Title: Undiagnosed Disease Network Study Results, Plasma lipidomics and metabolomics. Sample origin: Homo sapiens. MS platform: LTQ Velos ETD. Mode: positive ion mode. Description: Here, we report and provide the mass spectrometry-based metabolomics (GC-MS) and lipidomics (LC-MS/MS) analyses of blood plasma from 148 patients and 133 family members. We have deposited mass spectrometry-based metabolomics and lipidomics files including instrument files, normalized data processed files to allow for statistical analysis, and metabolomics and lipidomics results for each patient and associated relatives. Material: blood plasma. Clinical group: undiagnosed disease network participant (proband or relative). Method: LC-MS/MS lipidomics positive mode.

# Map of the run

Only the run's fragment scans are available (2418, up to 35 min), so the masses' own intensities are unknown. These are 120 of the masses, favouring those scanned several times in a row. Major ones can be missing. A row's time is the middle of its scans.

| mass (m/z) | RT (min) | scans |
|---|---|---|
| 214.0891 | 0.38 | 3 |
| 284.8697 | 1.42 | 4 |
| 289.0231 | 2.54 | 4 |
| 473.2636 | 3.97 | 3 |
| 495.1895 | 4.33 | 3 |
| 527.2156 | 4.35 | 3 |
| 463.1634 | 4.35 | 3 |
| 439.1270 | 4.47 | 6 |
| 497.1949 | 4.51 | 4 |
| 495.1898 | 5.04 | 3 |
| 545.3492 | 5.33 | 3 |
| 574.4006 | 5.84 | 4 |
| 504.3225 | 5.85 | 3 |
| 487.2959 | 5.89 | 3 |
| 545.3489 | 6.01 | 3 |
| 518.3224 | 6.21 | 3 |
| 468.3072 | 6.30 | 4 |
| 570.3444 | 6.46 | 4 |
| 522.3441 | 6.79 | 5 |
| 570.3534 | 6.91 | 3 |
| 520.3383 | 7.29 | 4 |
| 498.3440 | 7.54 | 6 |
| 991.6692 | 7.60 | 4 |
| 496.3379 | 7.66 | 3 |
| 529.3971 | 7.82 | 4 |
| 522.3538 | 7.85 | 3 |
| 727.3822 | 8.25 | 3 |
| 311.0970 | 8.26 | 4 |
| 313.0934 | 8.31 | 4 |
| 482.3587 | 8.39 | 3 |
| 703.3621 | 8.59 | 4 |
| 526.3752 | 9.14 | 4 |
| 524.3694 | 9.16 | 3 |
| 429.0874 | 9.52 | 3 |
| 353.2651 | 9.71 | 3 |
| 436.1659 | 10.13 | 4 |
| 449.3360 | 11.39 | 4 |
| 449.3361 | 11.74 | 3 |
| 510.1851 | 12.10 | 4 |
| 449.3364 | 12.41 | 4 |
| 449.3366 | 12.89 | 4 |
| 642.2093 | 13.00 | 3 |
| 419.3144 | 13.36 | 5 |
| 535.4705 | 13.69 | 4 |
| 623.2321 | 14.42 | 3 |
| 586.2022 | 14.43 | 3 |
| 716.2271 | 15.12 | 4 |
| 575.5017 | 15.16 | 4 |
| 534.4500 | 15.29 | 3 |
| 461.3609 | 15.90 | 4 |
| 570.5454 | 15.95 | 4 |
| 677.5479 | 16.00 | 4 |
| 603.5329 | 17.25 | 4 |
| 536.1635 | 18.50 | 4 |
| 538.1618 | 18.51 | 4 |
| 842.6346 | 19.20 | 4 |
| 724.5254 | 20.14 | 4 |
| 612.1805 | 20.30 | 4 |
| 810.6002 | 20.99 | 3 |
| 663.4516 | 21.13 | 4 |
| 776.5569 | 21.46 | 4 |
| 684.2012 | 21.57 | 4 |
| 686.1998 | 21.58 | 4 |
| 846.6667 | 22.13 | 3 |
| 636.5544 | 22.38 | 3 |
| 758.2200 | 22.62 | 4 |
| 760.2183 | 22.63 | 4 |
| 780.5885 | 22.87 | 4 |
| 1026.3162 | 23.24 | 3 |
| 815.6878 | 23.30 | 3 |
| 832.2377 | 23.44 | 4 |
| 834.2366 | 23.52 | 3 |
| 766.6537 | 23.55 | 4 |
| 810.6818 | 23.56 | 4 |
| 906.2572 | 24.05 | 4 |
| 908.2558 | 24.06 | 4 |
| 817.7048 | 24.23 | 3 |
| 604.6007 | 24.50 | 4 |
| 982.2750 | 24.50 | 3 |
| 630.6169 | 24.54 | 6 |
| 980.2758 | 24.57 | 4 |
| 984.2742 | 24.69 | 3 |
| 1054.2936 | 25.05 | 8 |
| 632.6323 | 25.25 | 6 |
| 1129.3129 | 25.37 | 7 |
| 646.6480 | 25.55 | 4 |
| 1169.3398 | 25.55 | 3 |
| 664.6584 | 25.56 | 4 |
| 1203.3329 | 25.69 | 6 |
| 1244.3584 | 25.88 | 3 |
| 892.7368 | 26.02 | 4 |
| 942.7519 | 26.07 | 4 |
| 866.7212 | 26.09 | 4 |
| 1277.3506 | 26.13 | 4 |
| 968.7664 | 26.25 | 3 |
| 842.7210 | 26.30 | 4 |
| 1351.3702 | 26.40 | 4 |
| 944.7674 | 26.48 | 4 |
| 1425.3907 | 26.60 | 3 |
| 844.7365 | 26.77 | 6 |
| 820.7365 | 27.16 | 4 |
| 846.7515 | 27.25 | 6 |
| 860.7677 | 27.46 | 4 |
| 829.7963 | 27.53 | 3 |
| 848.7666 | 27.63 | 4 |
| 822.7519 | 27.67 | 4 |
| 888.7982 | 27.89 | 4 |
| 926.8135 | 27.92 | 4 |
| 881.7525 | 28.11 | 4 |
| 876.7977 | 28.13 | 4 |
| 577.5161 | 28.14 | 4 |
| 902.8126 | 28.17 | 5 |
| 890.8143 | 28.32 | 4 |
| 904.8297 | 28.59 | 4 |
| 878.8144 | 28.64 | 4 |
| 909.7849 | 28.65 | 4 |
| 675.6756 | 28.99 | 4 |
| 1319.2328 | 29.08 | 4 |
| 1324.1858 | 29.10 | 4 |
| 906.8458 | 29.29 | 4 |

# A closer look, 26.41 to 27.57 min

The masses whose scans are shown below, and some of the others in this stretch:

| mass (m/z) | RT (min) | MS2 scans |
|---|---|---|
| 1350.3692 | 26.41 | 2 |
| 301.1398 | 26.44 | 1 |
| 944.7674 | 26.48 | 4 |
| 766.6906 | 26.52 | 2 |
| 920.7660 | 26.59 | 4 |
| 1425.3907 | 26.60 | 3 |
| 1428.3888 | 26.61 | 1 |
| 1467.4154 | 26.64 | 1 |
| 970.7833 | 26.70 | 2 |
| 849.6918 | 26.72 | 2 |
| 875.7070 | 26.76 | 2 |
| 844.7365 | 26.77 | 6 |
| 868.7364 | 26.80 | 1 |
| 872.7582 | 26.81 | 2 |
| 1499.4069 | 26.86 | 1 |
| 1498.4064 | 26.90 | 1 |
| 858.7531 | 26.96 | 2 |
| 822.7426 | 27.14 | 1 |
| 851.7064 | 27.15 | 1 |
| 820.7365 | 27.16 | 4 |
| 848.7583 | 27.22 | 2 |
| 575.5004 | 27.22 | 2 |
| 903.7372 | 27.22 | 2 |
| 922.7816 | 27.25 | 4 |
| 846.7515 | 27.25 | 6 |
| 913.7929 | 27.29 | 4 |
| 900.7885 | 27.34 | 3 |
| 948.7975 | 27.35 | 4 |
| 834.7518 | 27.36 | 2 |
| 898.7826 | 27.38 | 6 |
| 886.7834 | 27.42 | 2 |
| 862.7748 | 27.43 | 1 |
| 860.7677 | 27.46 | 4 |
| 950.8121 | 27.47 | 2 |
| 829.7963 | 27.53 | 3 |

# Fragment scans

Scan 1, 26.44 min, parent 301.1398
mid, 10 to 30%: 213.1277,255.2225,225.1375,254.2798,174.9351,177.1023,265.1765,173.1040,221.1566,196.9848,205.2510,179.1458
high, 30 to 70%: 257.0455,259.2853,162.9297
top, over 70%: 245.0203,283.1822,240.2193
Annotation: Ion formula probably C16H22NaO4+. A better scan would help confirm this.

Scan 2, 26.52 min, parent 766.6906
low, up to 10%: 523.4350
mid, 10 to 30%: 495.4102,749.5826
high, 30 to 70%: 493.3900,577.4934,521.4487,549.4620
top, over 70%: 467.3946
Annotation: Ion formula probably C47H92NO6+. Some main peaks are unassigned, so the spectrum may be mixed.

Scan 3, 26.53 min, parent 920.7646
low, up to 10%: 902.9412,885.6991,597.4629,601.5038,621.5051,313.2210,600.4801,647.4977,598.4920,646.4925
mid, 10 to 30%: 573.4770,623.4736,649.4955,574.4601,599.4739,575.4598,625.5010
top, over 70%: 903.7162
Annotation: Ion formula probably C59H102NO6+. A better scan would help confirm this. Some main peaks are unassigned, so the spectrum may be mixed.

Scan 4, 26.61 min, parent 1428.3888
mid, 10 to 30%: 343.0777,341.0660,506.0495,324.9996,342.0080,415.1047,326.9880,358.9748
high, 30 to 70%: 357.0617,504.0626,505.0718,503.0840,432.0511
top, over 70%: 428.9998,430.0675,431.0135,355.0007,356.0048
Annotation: Reads as siloxane background ion. A better scan would help confirm this.

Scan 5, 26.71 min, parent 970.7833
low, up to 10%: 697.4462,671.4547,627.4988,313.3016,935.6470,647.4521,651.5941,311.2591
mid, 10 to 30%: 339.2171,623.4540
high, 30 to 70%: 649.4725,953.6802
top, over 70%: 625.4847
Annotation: Composition C63H104NO6+; not identified further. Likely class: Glycerolipids.
Fragment ions:
- m/z 339.2171 C19H31O5+
- m/z 623.4540 C39H61NO5+•
- m/z 625.4847 C43H63NO2+•
- m/z 627.4988 C40H67O5+

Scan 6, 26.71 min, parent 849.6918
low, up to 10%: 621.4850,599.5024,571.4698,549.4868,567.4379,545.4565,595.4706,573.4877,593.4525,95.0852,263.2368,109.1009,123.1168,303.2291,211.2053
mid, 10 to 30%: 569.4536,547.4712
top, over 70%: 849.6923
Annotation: Ion formula probably C53H94NaO6+.
Fragment ions:
- m/z 95.0852 C7H11+
- m/z 109.1009 C8H13+
- m/z 123.1168 C9H15+
- m/z 211.2053 C14H27O+
- m/z 263.2368 C18H31O+
- m/z 303.2291 C18H32NaO2+
- m/z 545.4565 C35H61O4+
- m/z 547.4712 C35H63O4+
- m/z 549.4868 C35H65O4+
- m/z 573.4877 C37H65O4+
- m/z 593.4525 C37H62NaO4+
- m/z 599.5024 C39H67O4+
- m/z 621.4850 C39H66NaO4+
- m/z 849.6923 C53H94NaO6+ precursor

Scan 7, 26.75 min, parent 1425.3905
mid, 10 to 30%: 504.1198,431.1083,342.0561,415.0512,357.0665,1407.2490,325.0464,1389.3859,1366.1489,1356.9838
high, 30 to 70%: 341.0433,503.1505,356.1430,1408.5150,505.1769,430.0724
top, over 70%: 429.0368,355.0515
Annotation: Reads as siloxane background ion. A better scan would help confirm this.

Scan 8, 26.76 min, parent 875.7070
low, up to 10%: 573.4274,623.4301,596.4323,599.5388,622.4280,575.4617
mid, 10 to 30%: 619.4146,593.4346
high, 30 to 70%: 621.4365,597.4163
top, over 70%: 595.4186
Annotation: Composition C55H96NaO6+; not identified further. A better scan would help confirm this.

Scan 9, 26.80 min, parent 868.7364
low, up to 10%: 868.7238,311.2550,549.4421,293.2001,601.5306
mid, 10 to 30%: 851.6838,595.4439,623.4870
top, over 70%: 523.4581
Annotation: Composition C55H98NO6+; not identified further.

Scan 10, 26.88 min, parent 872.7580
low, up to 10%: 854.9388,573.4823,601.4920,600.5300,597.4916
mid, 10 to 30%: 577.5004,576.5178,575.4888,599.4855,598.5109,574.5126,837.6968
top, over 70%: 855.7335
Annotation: Ion formula probably C55H100NO6+. The selected precursor is its M+2 isotope peak.

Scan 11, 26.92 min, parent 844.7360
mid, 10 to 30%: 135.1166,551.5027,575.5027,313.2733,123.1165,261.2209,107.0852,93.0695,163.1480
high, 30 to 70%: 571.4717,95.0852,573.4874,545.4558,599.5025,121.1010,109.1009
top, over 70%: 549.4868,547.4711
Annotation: Level 3: TG 50:4 | C53H94O6 | [M+NH4]+. Only the total of carbons and double bonds is known.
Fragment ions:
- m/z 93.0695 C7H9+
- m/z 95.0852 C7H11+
- m/z 107.0852 C8H11+
- m/z 109.1009 C8H13+
- m/z 121.1010 C9H13+
- m/z 123.1165 C9H15+
- m/z 135.1166 C10H15+
- m/z 163.1480 C12H19+
- m/z 261.2209 C18H29O+
- m/z 313.2733 C19H37O3+
- m/z 545.4558 C35H61O4+
- m/z 547.4711 C35H63O4+
- m/z 549.4868 C35H65O4+
- m/z 551.5027 C35H67O4+
- m/z 571.4717 C37H63O4+
- m/z 573.4874 C37H65O4+
- m/z 575.5027 C37H67O4+
- m/z 599.5025 C39H67O4+

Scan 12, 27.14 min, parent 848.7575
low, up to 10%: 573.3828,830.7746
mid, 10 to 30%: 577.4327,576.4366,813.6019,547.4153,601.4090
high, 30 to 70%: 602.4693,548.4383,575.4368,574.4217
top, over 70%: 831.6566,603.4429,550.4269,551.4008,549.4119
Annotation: Ion formula probably C53H100NO6+. The selected precursor is its M+2 isotope peak.

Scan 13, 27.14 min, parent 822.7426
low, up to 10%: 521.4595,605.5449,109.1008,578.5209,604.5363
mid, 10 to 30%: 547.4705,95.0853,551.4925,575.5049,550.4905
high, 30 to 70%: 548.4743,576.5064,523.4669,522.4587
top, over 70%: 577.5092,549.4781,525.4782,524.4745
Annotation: Ion formula probably C51H98NO6+. The selected precursor is its M+2 isotope peak.

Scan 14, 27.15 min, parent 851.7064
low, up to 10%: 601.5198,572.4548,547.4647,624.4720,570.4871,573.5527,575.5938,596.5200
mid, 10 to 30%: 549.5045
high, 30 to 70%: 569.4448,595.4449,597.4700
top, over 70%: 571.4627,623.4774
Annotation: Ion formula probably C53H96NaO6+. A better scan would help confirm this. Some main peaks are unassigned, so the spectrum may be mixed.

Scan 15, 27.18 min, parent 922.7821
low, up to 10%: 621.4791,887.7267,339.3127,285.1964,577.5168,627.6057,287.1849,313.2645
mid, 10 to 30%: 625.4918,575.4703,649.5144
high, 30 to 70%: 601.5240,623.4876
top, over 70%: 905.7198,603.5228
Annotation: Composition C59H104NO6+; not identified further.

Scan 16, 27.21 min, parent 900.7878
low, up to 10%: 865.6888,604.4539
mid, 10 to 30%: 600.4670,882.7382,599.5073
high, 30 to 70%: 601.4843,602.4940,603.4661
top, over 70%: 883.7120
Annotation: Composition C57H104NO6+; not identified further. The selected precursor is its M+2 isotope peak.

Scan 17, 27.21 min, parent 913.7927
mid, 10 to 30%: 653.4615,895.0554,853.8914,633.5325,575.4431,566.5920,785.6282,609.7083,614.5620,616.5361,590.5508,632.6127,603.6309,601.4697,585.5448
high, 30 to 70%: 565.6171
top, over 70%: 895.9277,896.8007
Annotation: Ion formula probably C57H105N2O6+. This ion alone may not settle the call.

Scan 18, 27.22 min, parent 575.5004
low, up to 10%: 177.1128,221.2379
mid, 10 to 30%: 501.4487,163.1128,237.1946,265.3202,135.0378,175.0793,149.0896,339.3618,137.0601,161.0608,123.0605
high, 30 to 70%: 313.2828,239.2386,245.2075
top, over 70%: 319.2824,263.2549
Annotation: Composition C37H67O4+; not identified further. A better scan would help confirm this.

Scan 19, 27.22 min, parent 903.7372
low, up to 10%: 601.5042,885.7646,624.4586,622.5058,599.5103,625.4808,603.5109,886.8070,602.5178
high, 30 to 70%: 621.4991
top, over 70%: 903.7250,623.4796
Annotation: Composition C57H100NaO6+; not identified further. A better scan would help confirm this. Some main peaks are unassigned, so the spectrum may be mixed.

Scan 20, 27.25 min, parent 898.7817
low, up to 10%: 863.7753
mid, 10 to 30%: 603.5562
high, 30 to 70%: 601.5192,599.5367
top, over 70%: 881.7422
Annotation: Ion formula probably C57H104NO6+.
Fragment ions:
- m/z 599.5367 C40H71O3+
- m/z 601.5192 C39H69O4+
- m/z 603.5562 C36H75O6+

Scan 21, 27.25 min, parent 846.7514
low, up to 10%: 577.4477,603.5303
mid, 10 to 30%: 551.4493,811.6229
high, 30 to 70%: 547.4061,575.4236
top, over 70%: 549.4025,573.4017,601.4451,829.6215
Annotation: Composition C53H100NO6+; not identified further. A better scan would help confirm this. Some main peaks are unassigned, so the spectrum may be mixed.

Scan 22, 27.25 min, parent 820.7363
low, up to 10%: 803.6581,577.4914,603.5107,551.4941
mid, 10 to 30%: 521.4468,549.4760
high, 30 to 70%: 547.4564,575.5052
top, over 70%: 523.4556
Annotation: Composition C51H98NO6+; not identified further. A better scan would help confirm this.

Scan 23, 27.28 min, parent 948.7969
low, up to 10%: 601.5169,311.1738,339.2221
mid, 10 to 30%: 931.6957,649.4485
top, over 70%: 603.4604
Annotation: Ion C61H106NO6+, likely [M+NH4]+ of C61H102O6; structure open. Likely class: Glycerolipids. A better scan would help confirm this.
Fragment ions:
- m/z 601.5169 C39H69O4+
- m/z 603.4604 C37H63O6+

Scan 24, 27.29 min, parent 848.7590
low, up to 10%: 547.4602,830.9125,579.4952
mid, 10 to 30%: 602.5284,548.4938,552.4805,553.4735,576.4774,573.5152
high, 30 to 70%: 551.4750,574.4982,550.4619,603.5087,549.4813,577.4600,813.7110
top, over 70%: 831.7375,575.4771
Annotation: Ion formula probably C53H100NO6+. The selected precursor is its M+2 isotope peak.

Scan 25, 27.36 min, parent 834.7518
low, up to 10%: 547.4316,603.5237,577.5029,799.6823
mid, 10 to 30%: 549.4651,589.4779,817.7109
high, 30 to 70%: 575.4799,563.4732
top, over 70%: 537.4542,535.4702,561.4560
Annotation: Ion formula probably C52H100NO6+. Some main peaks are unassigned, so the spectrum may be mixed.

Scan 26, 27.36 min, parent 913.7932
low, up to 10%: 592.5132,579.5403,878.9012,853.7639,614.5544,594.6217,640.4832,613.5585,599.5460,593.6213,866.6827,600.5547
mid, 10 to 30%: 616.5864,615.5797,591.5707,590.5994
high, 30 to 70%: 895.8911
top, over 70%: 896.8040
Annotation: Composition C57H105N2O6+; not identified further. This ion alone may not settle the call.

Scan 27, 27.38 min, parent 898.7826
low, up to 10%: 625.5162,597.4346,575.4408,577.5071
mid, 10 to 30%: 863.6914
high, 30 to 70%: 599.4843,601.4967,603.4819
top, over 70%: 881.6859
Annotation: Ion formula probably C57H104NO6+. A better scan would help confirm this. Some main peaks are unassigned, so the spectrum may be mixed.

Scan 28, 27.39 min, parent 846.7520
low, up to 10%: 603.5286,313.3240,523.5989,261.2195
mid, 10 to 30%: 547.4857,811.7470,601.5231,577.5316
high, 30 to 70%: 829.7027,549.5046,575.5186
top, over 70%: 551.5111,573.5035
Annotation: Composition C53H100NO6+; not identified further. A better scan would help confirm this.

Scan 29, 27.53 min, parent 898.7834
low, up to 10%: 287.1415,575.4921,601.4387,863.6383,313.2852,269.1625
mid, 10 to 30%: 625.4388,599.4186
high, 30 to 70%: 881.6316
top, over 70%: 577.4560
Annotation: Ion formula probably C57H104NO6+. Some main peaks are unassigned, so the spectrum may be mixed.

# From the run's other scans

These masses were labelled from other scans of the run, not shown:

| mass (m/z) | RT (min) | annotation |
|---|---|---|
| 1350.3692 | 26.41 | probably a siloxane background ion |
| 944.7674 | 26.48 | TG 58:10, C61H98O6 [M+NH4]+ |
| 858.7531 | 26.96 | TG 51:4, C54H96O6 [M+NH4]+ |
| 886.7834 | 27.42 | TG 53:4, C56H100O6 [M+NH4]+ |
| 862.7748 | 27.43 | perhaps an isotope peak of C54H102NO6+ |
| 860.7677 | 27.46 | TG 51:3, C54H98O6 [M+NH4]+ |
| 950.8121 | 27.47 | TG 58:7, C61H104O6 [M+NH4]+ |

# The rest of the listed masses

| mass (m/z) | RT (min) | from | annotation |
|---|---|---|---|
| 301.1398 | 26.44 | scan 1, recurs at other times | tentatively C16H22NaO4+ (perhaps background, or a peak's tail) |
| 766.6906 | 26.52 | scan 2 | tentatively C47H92NO6+ (the spectrum may be mixed) |
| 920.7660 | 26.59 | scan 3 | tentatively C59H102NO6+ (the spectrum may be mixed) |
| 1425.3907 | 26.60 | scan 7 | probably a siloxane background ion |
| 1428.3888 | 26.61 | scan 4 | probably a siloxane background ion |
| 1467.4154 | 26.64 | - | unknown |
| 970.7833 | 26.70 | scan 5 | C63H104NO6+ |
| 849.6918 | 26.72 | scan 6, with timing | probably [M+Na]+ of the molecule that gives 844.7365 (TG 50:4) |
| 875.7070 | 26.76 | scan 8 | probably C55H96NaO6+ |
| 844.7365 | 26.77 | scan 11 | TG 50:4, C53H94O6 [M+NH4]+ |
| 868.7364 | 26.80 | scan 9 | C55H98NO6+ |
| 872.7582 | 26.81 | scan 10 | perhaps an isotope peak of C55H100NO6+ |
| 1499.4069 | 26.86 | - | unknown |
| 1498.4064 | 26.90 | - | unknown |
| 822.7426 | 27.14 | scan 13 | perhaps an isotope peak of C51H98NO6+ |
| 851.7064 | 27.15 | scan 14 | tentatively C53H96NaO6+ (the spectrum may be mixed) |
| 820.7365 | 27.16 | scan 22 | probably C51H98NO6+ |
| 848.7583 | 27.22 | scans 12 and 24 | perhaps an isotope peak of C53H100NO6+ |
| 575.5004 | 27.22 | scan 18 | probably C37H67O4+ |
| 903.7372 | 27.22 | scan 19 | probably C57H100NaO6+ (the spectrum may be mixed) |
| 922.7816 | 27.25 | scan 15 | probably C59H104NO6+ |
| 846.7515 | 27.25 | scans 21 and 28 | probably C53H100NO6+ (the spectrum may be mixed) |
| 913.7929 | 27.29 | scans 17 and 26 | tentatively C57H105N2O6+ |
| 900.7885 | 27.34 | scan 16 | perhaps an isotope peak of C57H104NO6+ |
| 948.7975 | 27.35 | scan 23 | probably C61H102O6 [M+NH4]+ |
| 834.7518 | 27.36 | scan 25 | tentatively C52H100NO6+ (the spectrum may be mixed) |
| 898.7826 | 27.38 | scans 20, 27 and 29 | tentatively C57H104NO6+ |
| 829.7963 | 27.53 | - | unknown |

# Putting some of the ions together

- At 26.77 min, 2 masses probably come from one molecule, TG 50:4 (C53H94O6): 844.7365 [M+NH4]+ and 849.6918 [M+Na]+.